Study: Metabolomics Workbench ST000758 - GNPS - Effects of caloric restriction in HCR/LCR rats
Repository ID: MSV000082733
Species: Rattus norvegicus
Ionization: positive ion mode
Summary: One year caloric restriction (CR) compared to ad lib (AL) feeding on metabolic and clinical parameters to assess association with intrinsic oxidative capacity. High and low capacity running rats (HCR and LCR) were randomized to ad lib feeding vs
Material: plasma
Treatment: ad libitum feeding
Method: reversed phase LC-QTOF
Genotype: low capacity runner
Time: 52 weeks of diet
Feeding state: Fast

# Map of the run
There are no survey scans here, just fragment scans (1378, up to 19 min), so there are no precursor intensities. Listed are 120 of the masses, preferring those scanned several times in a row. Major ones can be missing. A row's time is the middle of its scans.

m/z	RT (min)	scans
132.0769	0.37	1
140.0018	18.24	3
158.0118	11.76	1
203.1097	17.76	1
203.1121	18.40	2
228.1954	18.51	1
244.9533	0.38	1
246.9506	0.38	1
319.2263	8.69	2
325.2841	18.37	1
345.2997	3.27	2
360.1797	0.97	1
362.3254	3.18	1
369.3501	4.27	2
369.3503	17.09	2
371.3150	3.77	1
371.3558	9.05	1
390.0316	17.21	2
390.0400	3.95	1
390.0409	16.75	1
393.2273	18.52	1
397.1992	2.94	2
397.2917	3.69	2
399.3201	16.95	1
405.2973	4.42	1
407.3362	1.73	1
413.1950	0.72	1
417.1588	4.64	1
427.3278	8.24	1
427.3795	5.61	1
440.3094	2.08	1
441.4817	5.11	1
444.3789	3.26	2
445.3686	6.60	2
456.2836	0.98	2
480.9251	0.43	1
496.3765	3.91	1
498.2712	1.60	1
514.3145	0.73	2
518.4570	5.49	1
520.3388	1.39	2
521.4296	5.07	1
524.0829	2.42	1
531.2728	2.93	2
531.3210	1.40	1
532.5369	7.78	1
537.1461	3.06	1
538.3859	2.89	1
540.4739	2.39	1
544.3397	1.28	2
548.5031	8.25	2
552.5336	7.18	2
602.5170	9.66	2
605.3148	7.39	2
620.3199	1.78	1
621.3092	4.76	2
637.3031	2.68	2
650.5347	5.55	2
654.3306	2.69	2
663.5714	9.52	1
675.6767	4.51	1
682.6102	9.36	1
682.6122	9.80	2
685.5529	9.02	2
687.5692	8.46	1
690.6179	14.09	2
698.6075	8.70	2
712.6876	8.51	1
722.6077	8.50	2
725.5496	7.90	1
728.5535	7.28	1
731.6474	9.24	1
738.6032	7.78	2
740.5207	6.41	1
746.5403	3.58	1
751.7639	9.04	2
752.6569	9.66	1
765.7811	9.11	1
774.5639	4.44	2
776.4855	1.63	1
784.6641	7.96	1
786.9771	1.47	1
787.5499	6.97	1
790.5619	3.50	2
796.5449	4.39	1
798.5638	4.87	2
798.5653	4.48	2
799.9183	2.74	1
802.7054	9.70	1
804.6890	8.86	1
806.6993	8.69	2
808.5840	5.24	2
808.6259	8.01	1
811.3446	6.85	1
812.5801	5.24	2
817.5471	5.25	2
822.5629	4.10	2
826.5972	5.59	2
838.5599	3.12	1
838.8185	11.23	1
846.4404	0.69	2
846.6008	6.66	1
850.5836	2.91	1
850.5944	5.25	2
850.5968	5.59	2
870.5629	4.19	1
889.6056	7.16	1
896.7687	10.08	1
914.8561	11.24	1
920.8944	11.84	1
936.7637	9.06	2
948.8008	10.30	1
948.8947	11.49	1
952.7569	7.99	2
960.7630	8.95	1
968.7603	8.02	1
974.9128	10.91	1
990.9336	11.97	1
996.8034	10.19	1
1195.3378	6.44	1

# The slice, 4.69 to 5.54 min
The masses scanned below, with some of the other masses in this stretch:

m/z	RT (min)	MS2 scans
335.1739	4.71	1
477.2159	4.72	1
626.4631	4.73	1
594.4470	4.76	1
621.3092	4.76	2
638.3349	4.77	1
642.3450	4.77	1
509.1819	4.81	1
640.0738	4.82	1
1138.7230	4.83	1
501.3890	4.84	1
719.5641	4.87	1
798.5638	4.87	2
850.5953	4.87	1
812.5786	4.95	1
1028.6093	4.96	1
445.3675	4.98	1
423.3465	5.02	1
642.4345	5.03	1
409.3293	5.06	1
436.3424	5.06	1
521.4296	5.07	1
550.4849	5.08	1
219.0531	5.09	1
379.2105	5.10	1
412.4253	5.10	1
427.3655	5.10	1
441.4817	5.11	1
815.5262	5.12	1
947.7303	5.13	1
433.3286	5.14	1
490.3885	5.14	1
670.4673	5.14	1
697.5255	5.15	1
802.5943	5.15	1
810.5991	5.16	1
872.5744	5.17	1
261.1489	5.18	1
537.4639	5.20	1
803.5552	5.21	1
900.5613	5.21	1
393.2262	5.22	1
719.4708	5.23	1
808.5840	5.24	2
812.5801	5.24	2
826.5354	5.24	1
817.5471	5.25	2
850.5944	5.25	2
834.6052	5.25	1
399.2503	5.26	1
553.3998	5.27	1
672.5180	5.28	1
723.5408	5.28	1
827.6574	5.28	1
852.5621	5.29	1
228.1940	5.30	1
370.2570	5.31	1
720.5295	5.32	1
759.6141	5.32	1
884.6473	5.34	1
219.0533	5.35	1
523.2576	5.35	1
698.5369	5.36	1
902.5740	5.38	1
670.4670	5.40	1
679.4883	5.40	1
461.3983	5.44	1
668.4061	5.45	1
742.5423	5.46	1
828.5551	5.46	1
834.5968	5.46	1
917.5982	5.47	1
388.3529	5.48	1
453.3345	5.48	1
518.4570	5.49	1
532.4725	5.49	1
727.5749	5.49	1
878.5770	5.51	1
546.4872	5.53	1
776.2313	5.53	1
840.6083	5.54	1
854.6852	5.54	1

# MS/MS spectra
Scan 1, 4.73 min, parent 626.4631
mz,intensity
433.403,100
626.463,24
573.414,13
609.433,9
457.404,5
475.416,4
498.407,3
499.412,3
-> Ion C35H64NO8+, likely [M+NH4]+ of C35H60O8; structure open.
Chance of each structure for C35H60O8 [M+NH4]+:
- 0.14 CCCCCCCCCCCCCCCCCCCCCCCc1cc(O)cc(OC2OC(C(=O)O)C(O)C(O)C2O)c1 (in silico)
- 0.03 CCCCCCCCCCCCCCCCCCCCCc1cc(OC)c(C)c(OC2OC(C(=O)O)C(O)C(O)C2O)c1 (in silico)
- 0.83 other
Peak formulas, by exact mass:
- 626.463 = C35H64NO8+ (precursor)
- 609.433 = C35H61O8+ loss of NH3
- 573.414 = C35H57O6+ loss of 2 H2O + NH3
- 457.404 = C31H53O2+ loss of C4H11NO6
- 433.403 = C29H53O2+ loss of C6H11NO6

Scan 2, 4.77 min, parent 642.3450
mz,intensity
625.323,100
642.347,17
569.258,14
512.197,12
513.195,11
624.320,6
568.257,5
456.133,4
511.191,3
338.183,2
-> Neutral losses: NH3 to 625.323. Ranked ion formulas (unconfirmed): C27H52N3O14+ 0.11.

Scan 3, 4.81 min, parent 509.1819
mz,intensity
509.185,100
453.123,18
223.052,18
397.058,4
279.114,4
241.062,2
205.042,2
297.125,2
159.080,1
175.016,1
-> Likely metal adduct ion.

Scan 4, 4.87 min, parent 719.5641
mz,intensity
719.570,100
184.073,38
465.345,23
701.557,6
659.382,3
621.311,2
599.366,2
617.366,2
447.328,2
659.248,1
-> Tentative composition C39H80N2O7P+.
Peak formulas, by exact mass:
- 719.570 = C39H80N2O7P+ (precursor)
- 701.557 = C39H78N2O6P+ loss of H2O
- 465.345 = C23H50N2O5P+
- 184.073 = C5H15NO4P+

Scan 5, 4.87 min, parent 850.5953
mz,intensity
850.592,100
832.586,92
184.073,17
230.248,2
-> Probably PC 40:6;O, C48H84NO9P, as [M+H]+. This scan alone may not settle the call.
Peak formulas, by exact mass:
- 850.592 = C48H85NO9P+ (precursor)
- 832.586 = C48H83NO8P+ loss of H2O
- 184.073 = C5H15NO4P+

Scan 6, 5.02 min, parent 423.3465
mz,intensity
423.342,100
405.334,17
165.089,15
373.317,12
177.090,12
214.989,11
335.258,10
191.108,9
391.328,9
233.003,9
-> Not annotated.

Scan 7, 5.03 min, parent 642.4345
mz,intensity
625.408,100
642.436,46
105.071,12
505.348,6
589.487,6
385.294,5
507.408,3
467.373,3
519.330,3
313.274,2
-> Tentative composition C38H60NO7+.
Chance of each structure for C38H56O7 [M+NH4]+:
- 0.10 CCCCCCCCCCCCCCCC(=O)OCC(O)C1OC(c2ccc(C)cc2)OC2COC(c3ccc(C)cc3)OC21 (in silico)
- 0.90 other
Peak formulas, by exact mass:
- 642.436 = C38H60NO7+ (precursor)
- 625.408 = C38H57O7+ loss of NH3
- 385.294 = C22H41O5+
- 105.071 = C8H9+

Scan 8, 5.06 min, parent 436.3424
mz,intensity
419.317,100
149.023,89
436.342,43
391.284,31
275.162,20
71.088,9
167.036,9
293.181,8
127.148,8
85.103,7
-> [M+NH4]+ of C26H42O4; probably Diisononyl phthalate, CC(C)CCCCCCOC(=O)c1ccccc1C(=O)OCCCCCCC(C)C or a near isomer. Class: Benzene and substituted derivatives.
Chance of each structure for C26H42O4 [M+NH4]+:
- 0.41 Diisononyl phthalate, CC(C)CCCCCCOC(=O)c1ccccc1C(=O)OCCCCCCC(C)C
- 0.06 Bis(3,5,5-trimethylhexyl) phthalate, CC(CCOC(=O)c1ccccc1C(=O)OCCC(C)CC(C)(C)C)CC(C)(C)C
- 0.03 Dinonyl phthalate, CCCCCCCCCOC(=O)c1ccccc1C(=O)OCCCCCCCCC
- 0.50 other
Peak formulas, by exact mass:
- 436.342 = C26H46NO4+ (precursor)
- 419.317 = C26H43O4+ loss of NH3
- 391.284 = C24H39O4+ loss of C2H7N
- 149.023 = C8H5O3+
- 127.148 = C9H19+

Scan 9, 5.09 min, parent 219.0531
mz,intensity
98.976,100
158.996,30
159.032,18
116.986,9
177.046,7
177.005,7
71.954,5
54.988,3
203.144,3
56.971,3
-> Likely metal adduct ion.

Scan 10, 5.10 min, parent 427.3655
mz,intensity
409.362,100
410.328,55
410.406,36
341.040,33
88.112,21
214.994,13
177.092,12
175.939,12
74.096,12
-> Small ions: 88.112 C5H14N+, 74.096 C4H12N+.

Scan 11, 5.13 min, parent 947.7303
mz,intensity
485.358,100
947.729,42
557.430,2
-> Tentative composition C58H100NaO8+. Another ion of the same compound would help confirm this.
Peak formulas, by exact mass:
- 947.729 = C58H100NaO8+ (precursor)
- 485.358 = C29H50NaO4+

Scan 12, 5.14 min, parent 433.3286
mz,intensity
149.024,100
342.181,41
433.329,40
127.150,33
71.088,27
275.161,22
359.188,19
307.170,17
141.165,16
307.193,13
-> Composition C27H45O4+; not identified further. This scan alone may not settle the call.

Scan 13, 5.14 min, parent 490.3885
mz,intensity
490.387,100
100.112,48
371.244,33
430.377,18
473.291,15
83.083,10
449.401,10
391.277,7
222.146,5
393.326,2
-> Tentative composition C30H52NO4+. This scan alone may not settle the call.

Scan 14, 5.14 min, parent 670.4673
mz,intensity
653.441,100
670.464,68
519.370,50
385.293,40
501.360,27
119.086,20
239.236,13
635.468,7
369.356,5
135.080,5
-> Tentative composition C40H64NO7+.
Peak formulas, by exact mass:
- 670.464 = C40H64NO7+ (precursor)
- 653.441 = C40H61O7+ loss of NH3
- 519.370 = C31H51O6+ loss of C9H13NO
- 501.360 = C31H49O5+ loss of C9H15NO2
- 385.293 = C22H41O5+
- 239.236 = C16H31O+
- 135.080 = C9H11O+
- 119.086 = C9H11+

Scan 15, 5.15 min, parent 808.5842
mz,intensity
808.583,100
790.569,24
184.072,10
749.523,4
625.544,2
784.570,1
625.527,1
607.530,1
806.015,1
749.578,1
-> Tentative composition C46H83NO8P+. This scan alone may not settle the call.

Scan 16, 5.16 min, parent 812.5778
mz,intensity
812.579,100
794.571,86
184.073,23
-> Ion C45H83NO9P+, likely [M+H]+ of C45H82NO9P; structure open. Class: Glycerophospholipids. This scan alone may not settle the call.
Peak formulas, by exact mass:
- 812.579 = C45H83NO9P+ (precursor)
- 794.571 = C45H81NO8P+ loss of H2O
- 184.073 = C5H15NO4P+

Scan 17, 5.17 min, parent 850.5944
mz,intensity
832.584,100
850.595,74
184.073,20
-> Tentatively the lipid PC 40:6;O (C48H84NO9P, [M+H]+).
Peak formulas, by exact mass:
- 850.595 = C48H85NO9P+ (precursor)
- 832.584 = C48H83NO8P+ loss of H2O
- 184.073 = C5H15NO4P+

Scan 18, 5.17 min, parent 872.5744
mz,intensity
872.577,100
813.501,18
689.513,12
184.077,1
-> Elutes with scan 17, and together they fit one molecule, C48H84NO9P, as [M+H]+ there and [M+Na]+ here. Probably PC 40:6;O, C48H84NO9P, as [M+Na]+.
Peak formulas, by exact mass:
- 872.577 = C48H84NNaO9P+ (precursor)
- 813.501 = C45H75NaO9P+ loss of C3H9N

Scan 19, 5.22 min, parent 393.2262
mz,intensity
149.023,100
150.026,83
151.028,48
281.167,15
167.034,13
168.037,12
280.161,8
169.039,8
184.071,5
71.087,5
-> Tentative composition C22H33O6+. The call may need more than this one scan.

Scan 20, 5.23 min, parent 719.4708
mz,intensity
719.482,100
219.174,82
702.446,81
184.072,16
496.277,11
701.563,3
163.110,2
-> Neutral losses: NH3 to 702.446. Ranked ion formulas (unconfirmed): C36H67N2O12+ 0.15.

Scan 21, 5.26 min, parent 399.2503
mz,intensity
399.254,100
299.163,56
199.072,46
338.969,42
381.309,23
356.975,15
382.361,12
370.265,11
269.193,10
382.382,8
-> [M+H]+ of C18H39O7P; probably Tri(butoxyethyl)phosphate, CCCCOCCOP(=O)(OCCOCCCC)OCCOCCCC or a near isomer.

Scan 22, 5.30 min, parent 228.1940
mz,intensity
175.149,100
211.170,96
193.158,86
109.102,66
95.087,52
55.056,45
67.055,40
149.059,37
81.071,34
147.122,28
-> Neutral losses: H2O + NH3 to 193.158. Ranked ion formulas (unconfirmed): C13H26NO2+ 0.82. Top candidate: [M+H]+ of C13H25NO2. If C13H26NO2+: assigned product ions: 211.170 C13H23O2+, 193.158 C13H21O+, 175.149 C13H19+, 109.102 C8H13+, 67.055 C5H7+.

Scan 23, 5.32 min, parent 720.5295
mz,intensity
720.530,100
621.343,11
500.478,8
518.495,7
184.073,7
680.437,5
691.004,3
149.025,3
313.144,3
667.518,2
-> Unknown.

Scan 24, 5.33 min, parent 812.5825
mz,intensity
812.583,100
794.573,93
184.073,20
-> Ion C45H83NO9P+, likely [M+H]+ of C45H82NO9P; structure open. Class: Glycerophospholipids. This scan alone may not settle the call.
Peak formulas, by exact mass:
- 812.583 = C45H83NO9P+ (precursor)
- 794.573 = C45H81NO8P+ loss of H2O
- 184.073 = C5H15NO4P+

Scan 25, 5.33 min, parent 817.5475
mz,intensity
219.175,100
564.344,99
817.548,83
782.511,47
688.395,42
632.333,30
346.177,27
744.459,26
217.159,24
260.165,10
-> Ion C48H73N4O7+, likely [M+NH4]+ of C48H69N3O7; structure open. Class: Benzene and substituted derivatives.
Chance of each structure for C48H69N3O7 [M+NH4]+:
- 0.12 CC(C)(C)c1cc(Cn2c(=O)n(Cc3cc(C(C)(C)C)c(O)c(C(C)(C)C)c3)c(=O)n(C(O)c3cc(C(C)(C)C)c(O)c(C(C)(C)C)c3)c2=O)cc(C(C)(C)C)c1O (in silico)
- 0.04 CC(C)(C)c1cc(Cn2c(=O)n(Cc3cc(C(C)(C)C)c(O)c(C(C)(C)C)c3)c(=O)n(Cc3cc(C(C)(C)C)c(O)c(C(C)(C)CO)c3)c2=O)cc(C(C)(C)C)c1O (in silico)
- 0.84 other
Peak formulas, by exact mass:
- 817.548 = C48H73N4O7+ (precursor)
- 782.511 = C48H68N3O6+ loss of H2O + NH3
- 744.459 = C44H62N3O7+ loss of C4H11N
- 688.395 = C40H54N3O7+ loss of C8H19N
- 632.333 = C36H46N3O7+ loss of C12H27N
- 564.344 = C33H46N3O5+
- 346.177 = C18H24N3O4+
- 260.165 = C16H22NO2+
- 219.175 = C15H23O+
- 217.159 = C15H21O+

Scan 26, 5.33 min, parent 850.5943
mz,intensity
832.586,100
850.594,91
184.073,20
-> Elutes with scan 18, and together they fit one molecule, C48H84NO9P, as [M+Na]+ there and [M+H]+ here. Tentatively the lipid PC 40:6;O (C48H84NO9P, [M+H]+).
Peak formulas, by exact mass:
- 850.594 = C48H85NO9P+ (precursor)
- 832.586 = C48H83NO8P+ loss of H2O
- 184.073 = C5H15NO4P+

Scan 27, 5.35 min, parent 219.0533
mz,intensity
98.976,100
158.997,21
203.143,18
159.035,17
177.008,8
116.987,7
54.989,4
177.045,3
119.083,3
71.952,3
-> Likely metal adduct ion.

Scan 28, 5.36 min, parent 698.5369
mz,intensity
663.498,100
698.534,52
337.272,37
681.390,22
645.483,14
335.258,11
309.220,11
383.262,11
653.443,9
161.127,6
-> Tentative composition C43H72NO6+.
Peak formulas, by exact mass:
- 698.534 = C43H72NO6+ (precursor)
- 663.498 = C43H67O5+ loss of H2O + NH3
- 383.262 = C28H33N+•
- 335.258 = C21H35O3+
- 309.220 = C22H29O+

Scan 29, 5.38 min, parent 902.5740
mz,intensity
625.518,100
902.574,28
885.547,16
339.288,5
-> Ion C47H85NO13P+, likely [M+NH4]+ of C47H81O13P; structure open. Class: Glycerophospholipids.
Peak formulas, by exact mass:
- 902.574 = C47H85NO13P+ (precursor)
- 885.547 = C47H82O13P+ loss of NH3
- 339.288 = C21H39O3+

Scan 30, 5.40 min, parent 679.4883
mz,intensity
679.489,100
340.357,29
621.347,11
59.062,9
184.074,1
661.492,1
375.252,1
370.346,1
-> Tentative composition C41H68NaO6+. Another ion of the same compound would help confirm this.

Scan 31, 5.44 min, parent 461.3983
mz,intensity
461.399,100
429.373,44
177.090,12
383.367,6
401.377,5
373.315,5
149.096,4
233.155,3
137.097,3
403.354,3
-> Composition C30H53O3+; not identified further.
Peak formulas, by exact mass:
- 461.399 = C30H53O3+ (precursor)
- 429.373 = C29H49O2+ loss of CH4O
- 401.377 = C28H49O+ loss of C2H4O2
- 383.367 = C28H47+ loss of C2H6O3
- 233.155 = C15H21O2+
- 177.090 = C11H13O2+
- 149.096 = C10H13O+
- 137.097 = C9H13O+

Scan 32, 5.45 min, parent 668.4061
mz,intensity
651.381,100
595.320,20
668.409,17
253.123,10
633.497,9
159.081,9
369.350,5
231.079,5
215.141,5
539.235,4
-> Neutral losses: NH3 to 651.381. Ranked ion formulas (unconfirmed): C41H54N3O5+ 0.13.

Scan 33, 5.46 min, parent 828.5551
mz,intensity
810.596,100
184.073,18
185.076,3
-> Tentative composition C48H79NO8P+. Much of the strong signal is not assigned to this ion.

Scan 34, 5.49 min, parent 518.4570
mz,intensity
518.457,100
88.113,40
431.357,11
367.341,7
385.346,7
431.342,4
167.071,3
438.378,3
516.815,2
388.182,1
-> Small ions: 167.071 C9H11O3+, 88.113 C5H14N+. Ranked ion formulas (unconfirmed): C33H60NO3+ 0.49.

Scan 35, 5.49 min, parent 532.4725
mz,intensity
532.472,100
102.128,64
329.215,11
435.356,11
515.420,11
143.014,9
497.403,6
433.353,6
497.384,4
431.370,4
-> Tentative composition C34H62NO3+. This scan alone may not settle the call.
Peak formulas, by exact mass:
- 532.472 = C34H62NO3+ (precursor)
- 102.128 = C6H16N+

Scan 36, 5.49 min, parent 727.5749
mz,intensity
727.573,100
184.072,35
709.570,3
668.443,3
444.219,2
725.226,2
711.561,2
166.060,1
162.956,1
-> [M+H]+ of SM 36:3;O2, C41H79N2O6P (rule-based lipid annotation).
Peak formulas, by exact mass:
- 727.573 = C41H80N2O6P+ (precursor)
- 709.570 = C41H78N2O5P+ loss of H2O

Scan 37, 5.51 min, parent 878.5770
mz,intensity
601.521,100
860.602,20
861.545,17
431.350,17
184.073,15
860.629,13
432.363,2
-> [M+NH4]+ of PI 36:3, C45H81O13P (rule-based lipid annotation).
Peak formulas, by exact mass:
- 861.545 = C45H82O13P+ loss of NH3
- 601.521 = C39H69O4+

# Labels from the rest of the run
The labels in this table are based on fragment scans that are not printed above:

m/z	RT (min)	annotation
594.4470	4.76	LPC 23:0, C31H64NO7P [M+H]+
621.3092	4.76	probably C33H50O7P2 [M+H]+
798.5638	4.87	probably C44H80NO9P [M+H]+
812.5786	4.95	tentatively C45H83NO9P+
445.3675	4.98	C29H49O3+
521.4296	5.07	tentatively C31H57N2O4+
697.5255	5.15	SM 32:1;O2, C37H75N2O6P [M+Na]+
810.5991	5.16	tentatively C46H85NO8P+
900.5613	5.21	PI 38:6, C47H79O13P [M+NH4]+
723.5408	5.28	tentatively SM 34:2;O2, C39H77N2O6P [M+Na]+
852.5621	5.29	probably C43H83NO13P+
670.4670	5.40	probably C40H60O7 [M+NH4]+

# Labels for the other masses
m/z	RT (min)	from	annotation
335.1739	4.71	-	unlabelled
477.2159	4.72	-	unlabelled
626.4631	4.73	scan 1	probably C35H60O8 [M+NH4]+
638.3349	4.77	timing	probably [M+NH4]+ of the molecule that gives 621.3092 (C33H50O7P2)
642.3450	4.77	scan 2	unlabelled
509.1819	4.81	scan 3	probably a metal adduct ion
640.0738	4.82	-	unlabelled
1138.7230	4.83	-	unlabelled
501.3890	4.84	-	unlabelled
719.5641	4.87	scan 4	tentatively C39H80N2O7P+
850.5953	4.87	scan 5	likely PC 40:6;O, C48H84NO9P [M+H]+
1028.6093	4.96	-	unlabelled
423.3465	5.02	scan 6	unlabelled
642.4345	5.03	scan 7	tentatively C38H60NO7+
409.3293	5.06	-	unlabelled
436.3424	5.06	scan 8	likely Diisononyl phthalate or an isomer, C26H42O4 [M+NH4]+, usually a lab contaminant
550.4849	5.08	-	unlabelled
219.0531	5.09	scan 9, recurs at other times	probably a metal adduct ion (perhaps background, or a peak's tail)
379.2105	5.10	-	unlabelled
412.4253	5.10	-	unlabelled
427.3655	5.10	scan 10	unlabelled
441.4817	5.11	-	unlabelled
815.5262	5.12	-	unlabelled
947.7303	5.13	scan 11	tentatively C58H100NaO8+
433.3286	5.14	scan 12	probably C27H45O4+
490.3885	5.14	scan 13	tentatively C30H52NO4+
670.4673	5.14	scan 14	tentatively C40H64NO7+
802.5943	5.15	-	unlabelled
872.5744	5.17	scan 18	likely PC 40:6;O, C48H84NO9P [M+Na]+
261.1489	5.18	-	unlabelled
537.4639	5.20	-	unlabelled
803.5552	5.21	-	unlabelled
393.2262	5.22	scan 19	tentatively C22H33O6+
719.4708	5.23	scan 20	unlabelled
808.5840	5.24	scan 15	tentatively C46H83NO8P+
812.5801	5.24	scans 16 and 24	probably C45H82NO9P [M+H]+
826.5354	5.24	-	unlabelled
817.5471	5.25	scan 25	probably C48H69N3O7 [M+NH4]+
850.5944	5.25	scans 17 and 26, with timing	probably [M+H]+ of the molecule that gives 872.5744 (likely PC 40:6;O)
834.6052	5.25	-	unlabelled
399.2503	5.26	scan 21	likely Tri(butoxyethyl)phosphate or an isomer, C18H39O7P [M+H]+, usually a lab contaminant
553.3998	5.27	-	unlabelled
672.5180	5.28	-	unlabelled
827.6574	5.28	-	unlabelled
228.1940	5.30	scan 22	unlabelled
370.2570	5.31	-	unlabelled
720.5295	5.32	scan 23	unlabelled
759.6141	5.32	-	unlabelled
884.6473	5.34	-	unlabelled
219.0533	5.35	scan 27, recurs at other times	probably a metal adduct ion (perhaps background, or a peak's tail)
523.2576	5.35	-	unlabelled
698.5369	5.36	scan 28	tentatively C43H72NO6+
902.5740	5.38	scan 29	probably C47H81O13P [M+NH4]+
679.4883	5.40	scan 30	tentatively C41H68NaO6+
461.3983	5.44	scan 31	C30H53O3+
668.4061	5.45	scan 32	unlabelled
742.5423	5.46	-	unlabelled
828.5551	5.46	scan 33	tentatively C48H79NO8P+ (the spectrum may be mixed)
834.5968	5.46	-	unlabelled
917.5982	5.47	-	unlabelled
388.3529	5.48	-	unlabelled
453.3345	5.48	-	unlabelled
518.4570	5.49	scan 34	unlabelled
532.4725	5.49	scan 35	tentatively C34H62NO3+
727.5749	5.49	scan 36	SM 36:3;O2, C41H79N2O6P [M+H]+
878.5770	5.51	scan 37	PI 36:3, C45H81O13P [M+NH4]+
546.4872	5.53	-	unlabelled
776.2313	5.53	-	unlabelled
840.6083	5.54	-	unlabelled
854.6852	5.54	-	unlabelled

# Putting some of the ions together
- At 4.76 min, 2 masses probably come from one molecule, C33H50O7P2: 621.3092 [M+H]+ and 638.3349 [M+NH4]+.
- At 5.17 min, 2 masses probably come from one molecule, likely PC 40:6;O (C48H84NO9P): 872.5744 [M+Na]+ and 850.5944 [M+H]+.